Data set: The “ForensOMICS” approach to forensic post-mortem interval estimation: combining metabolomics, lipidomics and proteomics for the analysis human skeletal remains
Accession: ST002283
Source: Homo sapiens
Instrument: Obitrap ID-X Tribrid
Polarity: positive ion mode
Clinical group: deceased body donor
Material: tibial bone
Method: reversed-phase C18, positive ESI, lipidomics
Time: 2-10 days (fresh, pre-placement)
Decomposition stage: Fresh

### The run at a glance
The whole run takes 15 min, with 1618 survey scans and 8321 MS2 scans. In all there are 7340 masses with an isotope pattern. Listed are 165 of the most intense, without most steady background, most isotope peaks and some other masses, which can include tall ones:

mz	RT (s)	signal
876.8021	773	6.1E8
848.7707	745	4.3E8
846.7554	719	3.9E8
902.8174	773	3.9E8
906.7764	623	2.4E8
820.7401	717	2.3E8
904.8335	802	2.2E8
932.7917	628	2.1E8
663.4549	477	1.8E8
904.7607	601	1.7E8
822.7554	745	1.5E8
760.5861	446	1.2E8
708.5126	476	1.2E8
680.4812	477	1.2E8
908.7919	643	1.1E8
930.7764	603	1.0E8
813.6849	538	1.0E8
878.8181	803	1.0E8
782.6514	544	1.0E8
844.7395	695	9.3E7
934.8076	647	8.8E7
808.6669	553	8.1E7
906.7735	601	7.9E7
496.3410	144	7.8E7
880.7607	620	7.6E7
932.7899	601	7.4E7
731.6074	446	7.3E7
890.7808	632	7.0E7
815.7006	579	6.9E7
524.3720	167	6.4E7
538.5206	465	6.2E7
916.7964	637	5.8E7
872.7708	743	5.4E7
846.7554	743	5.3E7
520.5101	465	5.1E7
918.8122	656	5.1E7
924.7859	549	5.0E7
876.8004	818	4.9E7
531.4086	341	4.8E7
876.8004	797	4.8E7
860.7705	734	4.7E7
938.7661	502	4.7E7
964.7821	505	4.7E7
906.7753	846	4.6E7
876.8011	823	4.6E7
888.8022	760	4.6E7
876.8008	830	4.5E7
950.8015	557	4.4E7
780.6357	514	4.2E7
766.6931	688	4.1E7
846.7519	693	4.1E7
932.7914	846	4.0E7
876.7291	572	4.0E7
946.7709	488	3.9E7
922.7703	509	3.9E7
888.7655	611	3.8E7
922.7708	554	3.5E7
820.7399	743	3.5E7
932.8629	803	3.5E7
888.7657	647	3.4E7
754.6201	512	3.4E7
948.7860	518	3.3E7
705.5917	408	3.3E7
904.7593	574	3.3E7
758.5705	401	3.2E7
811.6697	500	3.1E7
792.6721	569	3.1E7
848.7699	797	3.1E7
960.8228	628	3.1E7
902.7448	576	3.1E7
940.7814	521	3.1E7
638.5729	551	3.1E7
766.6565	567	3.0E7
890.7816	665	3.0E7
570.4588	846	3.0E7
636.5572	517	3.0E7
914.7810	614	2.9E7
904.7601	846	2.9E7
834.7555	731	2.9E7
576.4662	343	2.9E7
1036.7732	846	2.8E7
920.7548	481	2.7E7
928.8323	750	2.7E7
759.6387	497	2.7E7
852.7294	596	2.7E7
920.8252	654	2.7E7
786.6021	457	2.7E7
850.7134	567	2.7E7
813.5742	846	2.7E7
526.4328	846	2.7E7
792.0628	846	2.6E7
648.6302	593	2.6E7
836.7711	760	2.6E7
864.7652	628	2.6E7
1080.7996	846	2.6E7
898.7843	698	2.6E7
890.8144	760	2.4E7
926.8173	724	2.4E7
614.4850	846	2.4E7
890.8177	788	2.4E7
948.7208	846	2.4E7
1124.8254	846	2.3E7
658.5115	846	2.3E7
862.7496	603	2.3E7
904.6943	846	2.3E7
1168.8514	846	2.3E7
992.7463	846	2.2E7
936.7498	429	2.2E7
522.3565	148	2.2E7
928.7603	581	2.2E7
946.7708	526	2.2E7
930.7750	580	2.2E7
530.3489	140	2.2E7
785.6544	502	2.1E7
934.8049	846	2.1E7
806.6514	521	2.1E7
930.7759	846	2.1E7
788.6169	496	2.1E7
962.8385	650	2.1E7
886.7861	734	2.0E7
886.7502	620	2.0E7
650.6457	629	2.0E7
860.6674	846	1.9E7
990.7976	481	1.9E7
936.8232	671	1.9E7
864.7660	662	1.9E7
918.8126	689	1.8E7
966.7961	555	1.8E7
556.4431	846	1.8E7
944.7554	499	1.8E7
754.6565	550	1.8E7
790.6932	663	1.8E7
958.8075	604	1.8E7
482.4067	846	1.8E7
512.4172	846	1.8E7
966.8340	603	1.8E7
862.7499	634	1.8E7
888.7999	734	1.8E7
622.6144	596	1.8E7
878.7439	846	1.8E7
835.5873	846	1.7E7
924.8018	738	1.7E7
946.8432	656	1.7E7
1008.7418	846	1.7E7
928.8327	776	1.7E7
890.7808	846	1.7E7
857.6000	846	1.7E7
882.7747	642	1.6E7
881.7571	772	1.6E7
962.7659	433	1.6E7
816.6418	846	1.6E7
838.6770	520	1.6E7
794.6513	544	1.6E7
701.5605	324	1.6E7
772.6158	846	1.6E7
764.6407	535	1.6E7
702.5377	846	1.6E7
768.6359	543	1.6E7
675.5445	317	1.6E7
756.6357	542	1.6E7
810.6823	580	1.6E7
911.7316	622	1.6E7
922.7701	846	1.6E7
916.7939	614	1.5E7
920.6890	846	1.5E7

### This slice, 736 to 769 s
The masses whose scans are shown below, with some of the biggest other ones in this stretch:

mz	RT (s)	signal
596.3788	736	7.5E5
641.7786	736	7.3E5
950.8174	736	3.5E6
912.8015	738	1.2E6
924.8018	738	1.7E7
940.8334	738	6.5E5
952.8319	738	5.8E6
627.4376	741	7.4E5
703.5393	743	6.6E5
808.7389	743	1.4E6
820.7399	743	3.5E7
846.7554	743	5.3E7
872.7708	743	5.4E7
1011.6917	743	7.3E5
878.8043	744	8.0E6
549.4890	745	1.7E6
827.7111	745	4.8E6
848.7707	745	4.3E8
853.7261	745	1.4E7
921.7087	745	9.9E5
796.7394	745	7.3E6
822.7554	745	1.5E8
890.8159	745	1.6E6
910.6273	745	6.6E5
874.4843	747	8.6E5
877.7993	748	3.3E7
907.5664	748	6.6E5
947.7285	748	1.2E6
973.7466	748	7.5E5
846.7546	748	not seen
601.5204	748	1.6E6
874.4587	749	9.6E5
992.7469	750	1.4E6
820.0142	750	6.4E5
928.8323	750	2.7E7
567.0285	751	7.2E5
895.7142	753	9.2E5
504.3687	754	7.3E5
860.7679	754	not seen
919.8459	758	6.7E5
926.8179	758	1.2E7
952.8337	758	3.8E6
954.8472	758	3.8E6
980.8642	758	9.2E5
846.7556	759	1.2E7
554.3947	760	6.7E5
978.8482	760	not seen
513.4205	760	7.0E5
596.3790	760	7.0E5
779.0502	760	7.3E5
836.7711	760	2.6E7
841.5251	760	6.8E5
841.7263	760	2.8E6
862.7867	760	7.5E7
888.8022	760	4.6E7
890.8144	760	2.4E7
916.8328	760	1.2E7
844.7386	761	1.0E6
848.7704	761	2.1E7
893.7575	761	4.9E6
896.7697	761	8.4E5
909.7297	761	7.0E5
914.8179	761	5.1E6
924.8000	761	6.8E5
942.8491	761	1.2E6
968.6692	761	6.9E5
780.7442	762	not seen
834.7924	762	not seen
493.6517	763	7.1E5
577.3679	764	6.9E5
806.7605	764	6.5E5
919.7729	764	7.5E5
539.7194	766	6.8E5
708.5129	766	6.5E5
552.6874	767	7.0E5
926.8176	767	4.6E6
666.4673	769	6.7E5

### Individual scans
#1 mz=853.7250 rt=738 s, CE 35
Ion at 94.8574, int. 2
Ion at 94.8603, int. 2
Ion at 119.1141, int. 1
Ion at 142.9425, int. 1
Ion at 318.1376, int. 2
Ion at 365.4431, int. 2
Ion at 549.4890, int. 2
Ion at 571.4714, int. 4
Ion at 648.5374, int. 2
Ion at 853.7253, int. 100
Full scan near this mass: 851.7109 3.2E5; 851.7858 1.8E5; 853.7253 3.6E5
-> Composition C53H98NaO6+; not identified further. A better scan would help confirm this.

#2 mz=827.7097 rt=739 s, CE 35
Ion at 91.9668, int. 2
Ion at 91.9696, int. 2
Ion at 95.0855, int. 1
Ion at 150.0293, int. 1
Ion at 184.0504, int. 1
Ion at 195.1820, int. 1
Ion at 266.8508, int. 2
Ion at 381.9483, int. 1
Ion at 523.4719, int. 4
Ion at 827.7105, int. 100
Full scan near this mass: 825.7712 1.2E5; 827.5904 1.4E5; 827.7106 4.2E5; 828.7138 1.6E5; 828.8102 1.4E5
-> Composition C51H96NaO6+; not identified further. This ion alone may not settle the call.

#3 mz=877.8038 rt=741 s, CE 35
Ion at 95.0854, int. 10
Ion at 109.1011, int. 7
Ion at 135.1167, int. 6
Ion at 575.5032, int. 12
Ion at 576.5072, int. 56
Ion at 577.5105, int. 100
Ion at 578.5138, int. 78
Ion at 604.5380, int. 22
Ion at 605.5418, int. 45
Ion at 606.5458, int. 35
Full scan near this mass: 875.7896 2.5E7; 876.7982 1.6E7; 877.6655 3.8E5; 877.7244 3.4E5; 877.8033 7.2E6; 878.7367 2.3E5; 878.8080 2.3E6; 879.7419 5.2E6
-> Tentative composition C55H106NO6+. What was isolated is the M+1 isotope of that ion.

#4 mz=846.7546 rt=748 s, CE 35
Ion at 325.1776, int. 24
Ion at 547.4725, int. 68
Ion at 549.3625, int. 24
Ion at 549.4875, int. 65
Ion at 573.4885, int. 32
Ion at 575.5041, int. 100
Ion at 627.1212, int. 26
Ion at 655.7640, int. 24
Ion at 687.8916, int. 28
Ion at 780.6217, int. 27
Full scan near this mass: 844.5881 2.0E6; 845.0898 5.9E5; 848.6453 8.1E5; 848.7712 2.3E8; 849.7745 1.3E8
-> Lipid: TG 50:3 (C53H96O6, [M+NH4]+).
Peak formulas, by exact mass:
- 575.5041 C37H67O4+
- 573.4885 C37H65O4+
- 549.4875 C35H65O4+
- 547.4725 C35H63O4+

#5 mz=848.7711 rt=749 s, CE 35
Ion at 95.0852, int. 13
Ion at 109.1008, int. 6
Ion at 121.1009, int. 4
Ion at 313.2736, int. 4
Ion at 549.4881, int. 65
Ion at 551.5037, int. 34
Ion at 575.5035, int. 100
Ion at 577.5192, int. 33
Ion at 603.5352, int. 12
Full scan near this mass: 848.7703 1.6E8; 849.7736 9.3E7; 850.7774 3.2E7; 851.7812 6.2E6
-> Lipid: TG 50:2 (C53H98O6, [M+NH4]+).
Peak formulas, by exact mass:
- 603.5352 C39H71O4+
- 577.5192 C37H69O4+
- 575.5035 C37H67O4+
- 551.5037 C35H67O4+
- 549.4881 C35H65O4+
- 313.2736 C19H37O3+
- 109.1008 C8H13+
- 95.0852 C7H11+

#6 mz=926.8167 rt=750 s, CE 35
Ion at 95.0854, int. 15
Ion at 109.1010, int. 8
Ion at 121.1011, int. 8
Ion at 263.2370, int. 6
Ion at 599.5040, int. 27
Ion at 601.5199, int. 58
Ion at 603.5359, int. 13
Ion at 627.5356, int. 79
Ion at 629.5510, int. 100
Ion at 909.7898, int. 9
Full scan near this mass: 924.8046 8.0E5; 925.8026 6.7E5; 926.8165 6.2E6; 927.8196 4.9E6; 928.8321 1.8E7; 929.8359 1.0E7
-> Lipid: TG 56:5 (C59H104O6, [M+NH4]+).
Peak formulas, by exact mass:
- 909.7898 C59H105O6+
- 629.5510 C41H73O4+
- 627.5356 C41H71O4+
- 603.5359 C39H71O4+
- 601.5199 C39H69O4+
- 599.5040 C39H67O4+
- 263.2370 C18H31O+
- 109.1010 C8H13+
- 95.0854 C7H11+

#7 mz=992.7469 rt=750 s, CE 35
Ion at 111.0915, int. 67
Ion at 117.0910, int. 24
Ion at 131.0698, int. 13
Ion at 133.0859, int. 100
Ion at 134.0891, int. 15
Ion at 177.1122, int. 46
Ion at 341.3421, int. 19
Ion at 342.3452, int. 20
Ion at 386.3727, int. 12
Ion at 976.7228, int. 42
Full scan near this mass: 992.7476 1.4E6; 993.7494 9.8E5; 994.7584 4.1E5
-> Tentatively CCCCCCCCCCCCCCCCCCOCCOCCOCCOCCOCCOCCOCCOCCOCCOCCOCCOCCOCCOCCOCCOCCO or a related isomer (C50H102O17, [M+NH4]+). Class: Organooxygen compounds.
Ranked candidates for C50H102O17 [M+NH4]+:
- CCCCCCCCCCCCCCCCCCOCCOCCOCCOCCOCCOCCOCCOCCOCCOCCOCCOCCOCCOCCOCCOCCO, p=0.25
- CC(C)CCCCCCCCCCCCCCCOCCOCCOCCOCCOCCOCCOCCOCCOCCOCCOCCOCCOCCOCCOCCOCCO, p=0.05
- CCCCCCCCCCCCCCCCCCCOCC(CO)OCCOCCOCCOCCOCCOCCOCCOCCOCCOCCOCCOCCOCCOCCO (in silico), p=0.03
- something else, p=0.67
Peak formulas, by exact mass:
- 341.3421 C22H45O2+
- 177.1122 C8H17O4+
- 131.0698 C6H11O3+
- 117.0910 C6H13O2+

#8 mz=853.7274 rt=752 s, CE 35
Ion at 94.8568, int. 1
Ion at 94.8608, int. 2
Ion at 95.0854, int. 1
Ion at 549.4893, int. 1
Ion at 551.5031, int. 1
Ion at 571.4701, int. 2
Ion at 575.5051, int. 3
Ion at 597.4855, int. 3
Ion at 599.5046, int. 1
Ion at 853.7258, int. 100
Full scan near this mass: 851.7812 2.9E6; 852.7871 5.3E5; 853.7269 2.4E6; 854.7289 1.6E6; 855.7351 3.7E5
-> Appears at about the same time as scan 5, and together they fit one molecule, C53H98O6, as [M+NH4]+ there and [M+Na]+ here. The ion is then C53H98NaO6+.
Peak formulas, by exact mass:
- 853.7258 C53H98NaO6+ (precursor)
- 599.5046 C39H67O4+
- 597.4855 C37H66NaO4+
- 575.5051 C37H67O4+
- 549.4893 C35H65O4+
- 95.0854 C7H11+

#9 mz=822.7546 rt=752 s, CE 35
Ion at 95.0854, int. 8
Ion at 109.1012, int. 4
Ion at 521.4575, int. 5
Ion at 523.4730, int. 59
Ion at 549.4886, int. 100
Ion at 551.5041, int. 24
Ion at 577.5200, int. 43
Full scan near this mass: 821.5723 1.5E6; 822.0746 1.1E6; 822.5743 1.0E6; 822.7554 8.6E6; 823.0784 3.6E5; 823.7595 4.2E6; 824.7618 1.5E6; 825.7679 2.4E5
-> triacylglycerol; TG 48:1; C51H96O6; [M+NH4]+.
Peak formulas, by exact mass:
- 577.5200 C37H69O4+
- 551.5041 C35H67O4+
- 549.4886 C35H65O4+
- 523.4730 C33H63O4+
- 521.4575 C33H61O4+
- 109.1012 C8H13+
- 95.0854 C7H11+

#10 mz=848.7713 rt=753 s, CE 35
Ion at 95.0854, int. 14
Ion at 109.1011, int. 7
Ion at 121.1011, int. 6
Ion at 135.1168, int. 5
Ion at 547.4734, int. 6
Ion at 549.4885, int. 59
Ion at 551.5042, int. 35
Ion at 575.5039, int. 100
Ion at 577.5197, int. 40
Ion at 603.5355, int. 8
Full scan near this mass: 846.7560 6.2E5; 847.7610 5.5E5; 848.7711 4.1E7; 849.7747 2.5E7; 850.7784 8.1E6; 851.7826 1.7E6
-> [M+NH4]+ of TG 50:2, C53H98O6 (rule-based lipid annotation). Only the total of carbons and double bonds is known.
Peak formulas, by exact mass:
- 603.5355 C39H71O4+
- 577.5197 C37H69O4+
- 575.5039 C37H67O4+
- 551.5042 C35H67O4+
- 549.4885 C35H65O4+
- 547.4734 C35H63O4+
- 109.1011 C8H13+
- 95.0854 C7H11+

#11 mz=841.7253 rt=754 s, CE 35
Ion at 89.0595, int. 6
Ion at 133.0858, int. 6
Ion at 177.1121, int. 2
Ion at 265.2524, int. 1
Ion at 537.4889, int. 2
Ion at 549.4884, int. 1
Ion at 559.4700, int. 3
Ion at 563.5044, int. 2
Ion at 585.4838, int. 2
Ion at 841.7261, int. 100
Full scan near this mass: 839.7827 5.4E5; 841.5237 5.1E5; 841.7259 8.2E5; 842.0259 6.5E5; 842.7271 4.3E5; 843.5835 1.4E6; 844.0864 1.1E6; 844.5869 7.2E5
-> Ion C52H98NaO6+, likely [M+Na]+ of C52H98O6; structure open. Class: Glycerolipids.
Peak formulas, by exact mass:
- 841.7261 C52H98NaO6+ (precursor)
- 585.4838 C36H66NaO4+
- 563.5044 C36H67O4+
- 549.4884 C35H65O4+
- 537.4889 C34H65O4+
- 265.2524 C18H33O+

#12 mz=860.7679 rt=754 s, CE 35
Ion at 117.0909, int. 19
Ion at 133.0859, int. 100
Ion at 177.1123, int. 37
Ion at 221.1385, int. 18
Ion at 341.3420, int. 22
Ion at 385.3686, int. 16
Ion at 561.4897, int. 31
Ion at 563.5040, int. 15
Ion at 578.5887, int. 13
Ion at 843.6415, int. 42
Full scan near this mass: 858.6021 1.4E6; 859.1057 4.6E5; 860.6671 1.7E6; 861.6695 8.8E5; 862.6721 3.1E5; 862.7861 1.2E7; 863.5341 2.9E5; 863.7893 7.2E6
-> [M+NH4]+ of TG 51:3, C54H98O6 (rule-based lipid annotation).
Peak formulas, by exact mass:
- 578.5887 C38H76NO2+
- 563.5040 C36H67O4+
- 561.4897 C36H65O4+
- 385.3686 C24H49O3+
- 341.3420 C22H45O2+
- 117.0909 C6H13O2+

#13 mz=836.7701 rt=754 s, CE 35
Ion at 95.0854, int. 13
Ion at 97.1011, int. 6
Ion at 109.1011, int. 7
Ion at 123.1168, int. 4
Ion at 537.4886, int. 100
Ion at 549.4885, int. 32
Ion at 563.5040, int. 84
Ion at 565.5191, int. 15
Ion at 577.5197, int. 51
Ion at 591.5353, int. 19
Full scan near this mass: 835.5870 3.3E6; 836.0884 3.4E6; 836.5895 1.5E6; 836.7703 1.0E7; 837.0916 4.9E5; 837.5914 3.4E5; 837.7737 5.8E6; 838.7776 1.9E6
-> Appears at about the same time as scan 11, and together they fit one molecule, C52H98O6, as [M+Na]+ there and [M+NH4]+ here. [M+NH4]+ of TG 49:1, C52H98O6 (rule-based lipid annotation). Sum composition; the individual chains are not resolved.
Peak formulas, by exact mass:
- 591.5353 C38H71O4+
- 577.5197 C37H69O4+
- 565.5191 C36H69O4+
- 563.5040 C36H67O4+
- 549.4885 C35H65O4+
- 537.4886 C34H65O4+
- 123.1168 C9H15+
- 109.1011 C8H13+
- 97.1011 C7H13+
- 95.0854 C7H11+

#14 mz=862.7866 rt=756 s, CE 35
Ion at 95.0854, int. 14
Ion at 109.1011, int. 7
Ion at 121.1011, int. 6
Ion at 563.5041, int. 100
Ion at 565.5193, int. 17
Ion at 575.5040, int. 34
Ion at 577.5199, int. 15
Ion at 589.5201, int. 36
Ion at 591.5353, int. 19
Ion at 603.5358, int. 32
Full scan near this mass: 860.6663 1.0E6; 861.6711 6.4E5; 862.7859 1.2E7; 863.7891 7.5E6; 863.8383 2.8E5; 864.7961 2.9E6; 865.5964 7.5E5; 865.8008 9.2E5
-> [M+NH4]+ of TG 51:2, C54H100O6 (rule-based lipid annotation).
Peak formulas, by exact mass:
- 603.5358 C39H71O4+
- 591.5353 C38H71O4+
- 589.5201 C38H69O4+
- 577.5199 C37H69O4+
- 575.5040 C37H67O4+
- 565.5193 C36H69O4+
- 563.5041 C36H67O4+
- 109.1011 C8H13+
- 95.0854 C7H11+

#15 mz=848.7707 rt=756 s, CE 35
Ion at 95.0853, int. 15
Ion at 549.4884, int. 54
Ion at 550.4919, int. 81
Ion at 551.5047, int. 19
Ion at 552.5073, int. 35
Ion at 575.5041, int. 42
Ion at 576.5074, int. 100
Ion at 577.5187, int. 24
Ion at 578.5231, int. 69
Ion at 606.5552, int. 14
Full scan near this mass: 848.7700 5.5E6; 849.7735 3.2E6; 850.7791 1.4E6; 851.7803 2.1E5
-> Lipid: TG 50:2 (C53H98O6, [M+NH4]+).
Peak formulas, by exact mass:
- 577.5187 C37H69O4+
- 575.5041 C37H67O4+
- 551.5047 C35H67O4+
- 549.4884 C35H65O4+
- 95.0853 C7H11+

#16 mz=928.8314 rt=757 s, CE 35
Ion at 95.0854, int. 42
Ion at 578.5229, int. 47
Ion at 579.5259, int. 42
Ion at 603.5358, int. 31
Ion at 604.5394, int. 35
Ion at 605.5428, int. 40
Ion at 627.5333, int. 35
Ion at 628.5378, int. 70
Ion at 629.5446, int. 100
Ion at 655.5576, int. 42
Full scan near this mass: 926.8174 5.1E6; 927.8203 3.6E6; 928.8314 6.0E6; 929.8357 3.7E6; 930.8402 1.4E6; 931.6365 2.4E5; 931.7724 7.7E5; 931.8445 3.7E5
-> Lipid: TG 56:4 (C59H106O6, [M+NH4]+).
Peak formulas, by exact mass:
- 627.5333 C41H71O4+
- 603.5358 C39H71O4+
- 95.0854 C7H11+

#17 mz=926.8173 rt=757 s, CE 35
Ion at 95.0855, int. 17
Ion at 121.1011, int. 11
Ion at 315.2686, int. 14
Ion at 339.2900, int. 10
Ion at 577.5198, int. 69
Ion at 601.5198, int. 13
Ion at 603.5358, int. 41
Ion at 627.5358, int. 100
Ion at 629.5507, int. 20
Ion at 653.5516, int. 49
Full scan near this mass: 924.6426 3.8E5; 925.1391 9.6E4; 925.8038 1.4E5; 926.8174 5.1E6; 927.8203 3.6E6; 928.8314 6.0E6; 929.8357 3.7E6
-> triacylglycerol; TG 56:5; C59H104O6; [M+NH4]+.
Peak formulas, by exact mass:
- 653.5516 C43H73O4+
- 629.5507 C41H73O4+
- 627.5358 C41H71O4+
- 603.5358 C39H71O4+
- 601.5198 C39H69O4+
- 577.5198 C37H69O4+
- 339.2900 C21H39O3+
- 315.2686 C22H35O+
- 95.0855 C7H11+

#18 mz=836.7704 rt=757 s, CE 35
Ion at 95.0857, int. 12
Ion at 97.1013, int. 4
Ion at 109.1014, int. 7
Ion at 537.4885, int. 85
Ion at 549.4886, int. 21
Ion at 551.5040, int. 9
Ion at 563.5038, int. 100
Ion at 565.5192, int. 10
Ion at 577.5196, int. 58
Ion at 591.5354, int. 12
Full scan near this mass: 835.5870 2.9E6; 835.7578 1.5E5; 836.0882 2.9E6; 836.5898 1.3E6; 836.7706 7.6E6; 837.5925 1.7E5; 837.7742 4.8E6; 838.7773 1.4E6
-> Appears at about the same time as scan 11, and together they fit one molecule, C52H98O6, as [M+Na]+ there and [M+NH4]+ here. [M+NH4]+ of TG 49:1, C52H98O6 (rule-based lipid annotation).
Peak formulas, by exact mass:
- 591.5354 C38H71O4+
- 577.5196 C37H69O4+
- 565.5192 C36H69O4+
- 563.5038 C36H67O4+
- 551.5040 C35H67O4+
- 549.4886 C35H65O4+
- 537.4885 C34H65O4+
- 109.1014 C8H13+
- 97.1013 C7H13+
- 95.0857 C7H11+

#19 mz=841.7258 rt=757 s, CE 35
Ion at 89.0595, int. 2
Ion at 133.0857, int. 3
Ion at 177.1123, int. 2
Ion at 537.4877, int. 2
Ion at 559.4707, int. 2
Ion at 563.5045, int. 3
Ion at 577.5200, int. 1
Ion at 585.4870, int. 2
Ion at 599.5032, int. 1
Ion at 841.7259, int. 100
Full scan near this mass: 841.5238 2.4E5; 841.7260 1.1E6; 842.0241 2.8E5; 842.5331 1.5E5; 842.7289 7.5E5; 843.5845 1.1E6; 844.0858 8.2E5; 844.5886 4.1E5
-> Comes out with scan 13, and together they fit one molecule, C52H98O6, as [M+NH4]+ there and [M+Na]+ here. The ion is then C52H98NaO6+.
Peak formulas, by exact mass:
- 841.7259 C52H98NaO6+ (precursor)
- 599.5032 C37H68NaO4+
- 585.4870 C36H66NaO4+
- 577.5200 C37H69O4+
- 563.5045 C36H67O4+
- 537.4877 C34H65O4+

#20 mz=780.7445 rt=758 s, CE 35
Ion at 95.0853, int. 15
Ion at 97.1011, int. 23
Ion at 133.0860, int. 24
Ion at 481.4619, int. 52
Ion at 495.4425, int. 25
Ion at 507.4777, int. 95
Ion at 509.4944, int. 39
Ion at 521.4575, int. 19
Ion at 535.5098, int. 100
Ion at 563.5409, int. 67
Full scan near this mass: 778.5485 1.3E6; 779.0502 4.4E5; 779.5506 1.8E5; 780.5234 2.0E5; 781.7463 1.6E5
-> Ion C49H98NO5+, likely [M+NH4]+ of C49H94O5; structure open. Class: Glycerolipids.
Peak formulas, by exact mass:
- 563.5409 C37H71O3+
- 535.5098 C35H67O3+
- 509.4944 C33H65O3+
- 507.4777 C33H63O3+
- 495.4425 C31H59O4+
- 481.4619 C31H61O3+
- 97.1011 C7H13+
- 95.0853 C7H11+

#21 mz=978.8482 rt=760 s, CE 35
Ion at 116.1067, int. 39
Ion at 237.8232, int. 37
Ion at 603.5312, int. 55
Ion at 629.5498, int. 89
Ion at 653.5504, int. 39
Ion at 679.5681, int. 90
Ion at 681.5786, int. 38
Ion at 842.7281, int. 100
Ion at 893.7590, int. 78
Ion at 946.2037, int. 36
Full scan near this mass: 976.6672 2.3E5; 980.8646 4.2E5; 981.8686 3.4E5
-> Composition C63H112NO6+; not identified further.

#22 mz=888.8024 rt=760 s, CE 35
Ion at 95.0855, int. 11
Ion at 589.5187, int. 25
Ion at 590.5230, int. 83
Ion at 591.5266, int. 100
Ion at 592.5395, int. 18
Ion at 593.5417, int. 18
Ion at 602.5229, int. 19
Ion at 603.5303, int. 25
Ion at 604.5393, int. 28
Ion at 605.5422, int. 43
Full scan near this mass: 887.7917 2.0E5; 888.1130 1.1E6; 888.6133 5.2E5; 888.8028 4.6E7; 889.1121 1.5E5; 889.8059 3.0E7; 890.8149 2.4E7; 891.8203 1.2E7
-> Level 3: TG 53:3 | C56H102O6 | [M+NH4]+.
Peak formulas, by exact mass:
- 589.5187 C38H69O4+
- 95.0855 C7H11+

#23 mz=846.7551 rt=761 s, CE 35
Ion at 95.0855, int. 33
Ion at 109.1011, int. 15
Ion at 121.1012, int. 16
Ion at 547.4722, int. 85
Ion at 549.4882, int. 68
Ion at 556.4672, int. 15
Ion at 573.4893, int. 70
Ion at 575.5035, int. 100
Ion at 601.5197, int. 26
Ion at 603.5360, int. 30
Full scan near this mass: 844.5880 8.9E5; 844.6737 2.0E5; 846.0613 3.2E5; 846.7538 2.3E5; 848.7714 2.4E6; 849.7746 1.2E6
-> Level 3: TG 50:3 | C53H96O6 | [M+NH4]+.
Peak formulas, by exact mass:
- 603.5360 C39H71O4+
- 601.5197 C39H69O4+
- 575.5035 C37H67O4+
- 573.4893 C37H65O4+
- 549.4882 C35H65O4+
- 547.4722 C35H63O4+
- 109.1011 C8H13+
- 95.0855 C7H11+

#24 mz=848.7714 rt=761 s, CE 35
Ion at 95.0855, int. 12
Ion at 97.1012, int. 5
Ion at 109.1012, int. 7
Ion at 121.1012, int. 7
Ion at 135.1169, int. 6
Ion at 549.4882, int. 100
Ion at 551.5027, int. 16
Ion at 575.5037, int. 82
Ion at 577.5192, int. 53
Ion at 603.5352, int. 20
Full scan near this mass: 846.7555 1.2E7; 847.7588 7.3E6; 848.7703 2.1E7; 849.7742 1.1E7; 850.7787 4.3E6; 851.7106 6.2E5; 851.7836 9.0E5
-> Level 3: TG 50:2 | C53H98O6 | [M+NH4]+. Only the total of carbons and double bonds is known.
Peak formulas, by exact mass:
- 603.5352 C39H71O4+
- 577.5192 C37H69O4+
- 575.5037 C37H67O4+
- 551.5027 C35H67O4+
- 549.4882 C35H65O4+
- 109.1012 C8H13+
- 97.1012 C7H13+
- 95.0855 C7H11+

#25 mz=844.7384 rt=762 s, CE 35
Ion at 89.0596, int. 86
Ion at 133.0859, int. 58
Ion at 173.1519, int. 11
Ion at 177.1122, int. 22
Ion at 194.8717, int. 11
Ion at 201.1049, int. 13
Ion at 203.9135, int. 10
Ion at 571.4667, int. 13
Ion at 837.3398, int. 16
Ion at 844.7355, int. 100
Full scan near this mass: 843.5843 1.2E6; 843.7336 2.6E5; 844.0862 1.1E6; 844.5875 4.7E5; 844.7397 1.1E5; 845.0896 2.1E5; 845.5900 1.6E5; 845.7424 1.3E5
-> Ion C53H98NO6+, likely [M+NH4]+ of C53H94O6; structure open. Class: Glycerolipids. A better scan would help confirm this. The spectrum may be mixed.

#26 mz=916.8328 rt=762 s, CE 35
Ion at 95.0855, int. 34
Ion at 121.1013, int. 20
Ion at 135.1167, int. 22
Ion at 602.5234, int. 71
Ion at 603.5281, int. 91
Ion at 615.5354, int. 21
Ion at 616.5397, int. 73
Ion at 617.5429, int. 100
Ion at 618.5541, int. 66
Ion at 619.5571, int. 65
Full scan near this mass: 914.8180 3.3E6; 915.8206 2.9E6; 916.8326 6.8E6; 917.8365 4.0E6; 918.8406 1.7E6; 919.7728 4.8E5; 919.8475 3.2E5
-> Composition C58H110NO6+; not identified further.

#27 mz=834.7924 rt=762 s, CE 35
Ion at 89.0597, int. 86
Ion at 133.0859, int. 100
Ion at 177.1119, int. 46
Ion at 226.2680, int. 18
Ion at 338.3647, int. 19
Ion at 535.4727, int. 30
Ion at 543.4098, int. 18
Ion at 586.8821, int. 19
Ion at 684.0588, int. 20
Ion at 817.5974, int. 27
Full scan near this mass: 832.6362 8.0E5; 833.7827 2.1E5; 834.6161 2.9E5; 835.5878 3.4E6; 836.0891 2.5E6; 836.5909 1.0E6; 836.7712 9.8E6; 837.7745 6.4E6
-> Tentative composition C53H104NO5+.
Peak formulas, by exact mass:
- 535.4727 C34H63O4+

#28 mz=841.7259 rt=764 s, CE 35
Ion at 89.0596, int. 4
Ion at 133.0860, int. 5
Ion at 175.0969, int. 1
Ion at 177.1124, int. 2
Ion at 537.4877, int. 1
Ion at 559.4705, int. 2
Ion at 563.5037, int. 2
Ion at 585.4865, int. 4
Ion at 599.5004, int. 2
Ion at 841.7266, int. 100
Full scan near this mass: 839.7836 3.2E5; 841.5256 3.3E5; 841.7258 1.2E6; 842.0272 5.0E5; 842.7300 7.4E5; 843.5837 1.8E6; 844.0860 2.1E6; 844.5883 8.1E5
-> Elutes with scan 13, and together they fit one molecule, C52H98O6, as [M+NH4]+ there and [M+Na]+ here. The ion is then C52H98NaO6+.
Peak formulas, by exact mass:
- 841.7266 C52H98NaO6+ (precursor)
- 599.5004 C37H68NaO4+
- 585.4865 C36H66NaO4+
- 563.5037 C36H67O4+
- 537.4877 C34H65O4+
- 175.0969 C8H15O4+

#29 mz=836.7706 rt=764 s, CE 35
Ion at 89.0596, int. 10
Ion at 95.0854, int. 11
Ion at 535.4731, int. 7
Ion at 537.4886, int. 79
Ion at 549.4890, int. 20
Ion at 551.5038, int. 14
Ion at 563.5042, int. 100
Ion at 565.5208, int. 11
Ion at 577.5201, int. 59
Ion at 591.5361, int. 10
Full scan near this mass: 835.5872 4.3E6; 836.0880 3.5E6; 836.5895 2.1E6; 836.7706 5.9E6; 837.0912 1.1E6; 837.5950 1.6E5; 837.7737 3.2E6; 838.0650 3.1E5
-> Comes out with scan 11, and the two masses fit one molecule, C52H98O6, as [M+Na]+ there and [M+NH4]+ here. [M+NH4]+ of TG 49:1, C52H98O6 (rule-based lipid annotation).
Peak formulas, by exact mass:
- 591.5361 C38H71O4+
- 577.5201 C37H69O4+
- 565.5208 C36H69O4+
- 563.5042 C36H67O4+
- 551.5038 C35H67O4+
- 549.4890 C35H65O4+
- 537.4886 C34H65O4+
- 535.4731 C34H63O4+
- 95.0854 C7H11+

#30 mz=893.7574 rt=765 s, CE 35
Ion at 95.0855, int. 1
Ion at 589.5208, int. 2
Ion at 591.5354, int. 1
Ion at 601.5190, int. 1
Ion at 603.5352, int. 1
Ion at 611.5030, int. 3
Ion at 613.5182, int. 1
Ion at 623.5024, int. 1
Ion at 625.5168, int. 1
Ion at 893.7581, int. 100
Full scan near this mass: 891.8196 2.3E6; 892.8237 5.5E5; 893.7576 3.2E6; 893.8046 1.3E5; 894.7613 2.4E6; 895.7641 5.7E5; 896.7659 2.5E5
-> Appears at about the same time as scan 22, and the two masses fit one molecule, C56H102O6, as [M+NH4]+ there and [M+Na]+ here. That would make the ion C56H102NaO6+.
Peak formulas, by exact mass:
- 893.7581 C56H102NaO6+ (precursor)
- 623.5024 C39H68NaO4+
- 603.5352 C39H71O4+
- 591.5354 C38H71O4+
- 589.5208 C38H69O4+
- 95.0855 C7H11+

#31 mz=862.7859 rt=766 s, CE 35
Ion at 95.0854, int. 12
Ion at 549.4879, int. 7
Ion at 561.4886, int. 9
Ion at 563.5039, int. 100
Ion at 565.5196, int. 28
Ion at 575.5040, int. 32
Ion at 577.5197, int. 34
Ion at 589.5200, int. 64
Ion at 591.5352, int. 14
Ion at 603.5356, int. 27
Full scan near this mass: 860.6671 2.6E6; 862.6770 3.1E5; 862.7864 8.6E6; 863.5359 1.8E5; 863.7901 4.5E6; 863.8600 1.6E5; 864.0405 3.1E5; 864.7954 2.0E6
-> triacylglycerol; TG 51:2; C54H100O6; [M+NH4]+.
Peak formulas, by exact mass:
- 603.5356 C39H71O4+
- 591.5352 C38H71O4+
- 589.5200 C38H69O4+
- 577.5197 C37H69O4+
- 575.5040 C37H67O4+
- 565.5196 C36H69O4+
- 563.5039 C36H67O4+
- 561.4886 C36H65O4+
- 549.4879 C35H65O4+
- 95.0854 C7H11+

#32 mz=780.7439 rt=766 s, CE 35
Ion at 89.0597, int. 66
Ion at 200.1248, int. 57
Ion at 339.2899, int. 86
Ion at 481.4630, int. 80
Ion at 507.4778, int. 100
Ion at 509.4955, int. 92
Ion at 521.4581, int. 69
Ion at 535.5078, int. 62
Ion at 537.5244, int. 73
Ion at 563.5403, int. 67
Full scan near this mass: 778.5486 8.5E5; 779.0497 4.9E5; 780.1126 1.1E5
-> Tentative composition C49H98NO5+.
Peak formulas, by exact mass:
- 563.5403 C37H71O3+
- 537.5244 C35H69O3+
- 535.5078 C35H67O3+
- 507.4778 C33H63O3+
- 481.4630 C31H61O3+
- 339.2899 C21H39O3+

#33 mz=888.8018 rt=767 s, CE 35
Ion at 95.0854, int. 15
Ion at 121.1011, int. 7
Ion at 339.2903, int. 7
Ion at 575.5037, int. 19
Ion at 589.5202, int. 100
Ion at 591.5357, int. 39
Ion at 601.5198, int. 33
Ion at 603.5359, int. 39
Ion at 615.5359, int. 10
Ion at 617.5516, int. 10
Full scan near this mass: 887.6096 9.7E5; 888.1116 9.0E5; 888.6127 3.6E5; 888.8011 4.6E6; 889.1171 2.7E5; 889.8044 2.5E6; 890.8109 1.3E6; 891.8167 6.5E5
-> Lipid: TG 53:3 (C56H102O6, [M+NH4]+). Sum composition; the individual chains are not resolved.
Peak formulas, by exact mass:
- 617.5516 C40H73O4+
- 615.5359 C40H71O4+
- 603.5359 C39H71O4+
- 601.5198 C39H69O4+
- 591.5357 C38H71O4+
- 589.5202 C38H69O4+
- 575.5037 C37H67O4+
- 339.2903 C21H39O3+
- 95.0854 C7H11+

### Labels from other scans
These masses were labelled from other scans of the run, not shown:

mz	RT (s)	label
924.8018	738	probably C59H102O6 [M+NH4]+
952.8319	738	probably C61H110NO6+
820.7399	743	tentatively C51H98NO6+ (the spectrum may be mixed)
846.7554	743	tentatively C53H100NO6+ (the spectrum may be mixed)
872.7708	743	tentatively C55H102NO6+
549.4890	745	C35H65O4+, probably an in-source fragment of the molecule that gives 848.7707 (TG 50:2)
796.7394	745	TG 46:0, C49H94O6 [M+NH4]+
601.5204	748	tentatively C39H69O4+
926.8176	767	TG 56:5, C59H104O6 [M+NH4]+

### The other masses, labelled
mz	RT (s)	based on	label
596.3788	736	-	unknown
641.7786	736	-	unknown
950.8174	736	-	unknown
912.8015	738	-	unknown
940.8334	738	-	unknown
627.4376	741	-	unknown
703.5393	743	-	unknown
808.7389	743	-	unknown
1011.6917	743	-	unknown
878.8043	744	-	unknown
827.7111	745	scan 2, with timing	probably [M+Na]+ of the molecule that gives 822.7554 (TG 48:1)
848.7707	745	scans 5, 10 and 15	TG 50:2, C53H98O6 [M+NH4]+
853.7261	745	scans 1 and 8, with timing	probably [M+Na]+ of the molecule that gives 848.7707 (TG 50:2)
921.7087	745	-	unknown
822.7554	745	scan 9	TG 48:1, C51H96O6 [M+NH4]+
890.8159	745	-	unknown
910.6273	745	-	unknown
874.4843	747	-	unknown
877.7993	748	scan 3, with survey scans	probably an isotope peak of 874.7864
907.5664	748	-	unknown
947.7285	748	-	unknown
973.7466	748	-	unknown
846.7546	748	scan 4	TG 50:3, C53H96O6 [M+NH4]+ (not in the survey scan, so doubtful)
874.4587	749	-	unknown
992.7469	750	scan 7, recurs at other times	tentatively CCCCCCCCCCCCCCCCCCOCCOCCOCCOCCOCCOCCOCCOCCOCCOCCOCCOCCOCCOCCOCCOCCO or an isomer, C50H102O17 [M+NH4]+, usually a lab contaminant (perhaps background, or a peak's tail)
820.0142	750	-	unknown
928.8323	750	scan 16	TG 56:4, C59H106O6 [M+NH4]+
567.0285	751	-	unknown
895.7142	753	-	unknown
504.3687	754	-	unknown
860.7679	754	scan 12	TG 51:3, C54H98O6 [M+NH4]+ (not in the survey scan, so doubtful)
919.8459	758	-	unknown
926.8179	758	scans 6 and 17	TG 56:5, C59H104O6 [M+NH4]+
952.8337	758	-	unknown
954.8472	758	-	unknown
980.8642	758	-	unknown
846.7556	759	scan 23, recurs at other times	TG 50:3, C53H96O6 [M+NH4]+ (perhaps background, or a peak's tail)
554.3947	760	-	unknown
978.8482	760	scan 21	probably C63H112NO6+ (not in the survey scan, so doubtful)
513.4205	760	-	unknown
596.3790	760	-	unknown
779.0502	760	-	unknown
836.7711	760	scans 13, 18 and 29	TG 49:1, C52H98O6 [M+NH4]+
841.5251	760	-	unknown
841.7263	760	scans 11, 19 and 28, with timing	probably [M+Na]+ of the molecule that gives 836.7711 (TG 49:1)
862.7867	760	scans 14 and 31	TG 51:2, C54H100O6 [M+NH4]+
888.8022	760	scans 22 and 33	TG 53:3, C56H102O6 [M+NH4]+
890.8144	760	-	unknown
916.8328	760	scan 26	probably C58H110NO6+
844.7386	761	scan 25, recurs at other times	probably C53H94O6 [M+NH4]+ (the spectrum may be mixed) (perhaps background, or a peak's tail)
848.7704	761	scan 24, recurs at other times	TG 50:2, C53H98O6 [M+NH4]+ (perhaps background, or a peak's tail)
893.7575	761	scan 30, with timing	probably [M+Na]+ of the molecule that gives 888.8022 (TG 53:3)
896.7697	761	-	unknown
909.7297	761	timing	probably [M+K]+ of the molecule that gives 888.8022 (TG 53:3)
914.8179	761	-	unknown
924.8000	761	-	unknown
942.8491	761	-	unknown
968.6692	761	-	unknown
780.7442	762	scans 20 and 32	probably C49H94O5 [M+NH4]+ (not in the survey scan, so doubtful)
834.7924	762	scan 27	tentatively C53H104NO5+ (not in the survey scan, so doubtful)
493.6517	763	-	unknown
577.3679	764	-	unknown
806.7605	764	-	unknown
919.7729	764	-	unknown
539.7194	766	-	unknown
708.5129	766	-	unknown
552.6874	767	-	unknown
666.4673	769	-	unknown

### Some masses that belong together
- At 745 s, 3 masses probably come from one molecule, TG 50:2 (C53H98O6): 848.7707 [M+NH4]+, 853.7261 [M+Na]+ and 549.4890 fragment.
- At 745 s, 2 masses probably come from one molecule, TG 48:1 (C51H96O6): 822.7554 [M+NH4]+ and 827.7111 [M+Na]+.
- At 760 s, 3 masses probably come from one molecule, TG 53:3 (C56H102O6): 888.8022 [M+NH4]+, 893.7575 [M+Na]+ and 909.7297 [M+K]+.
- At 760 s, 2 masses probably come from one molecule, TG 49:1 (C52H98O6): 836.7711 [M+NH4]+ and 841.7263 [M+Na]+.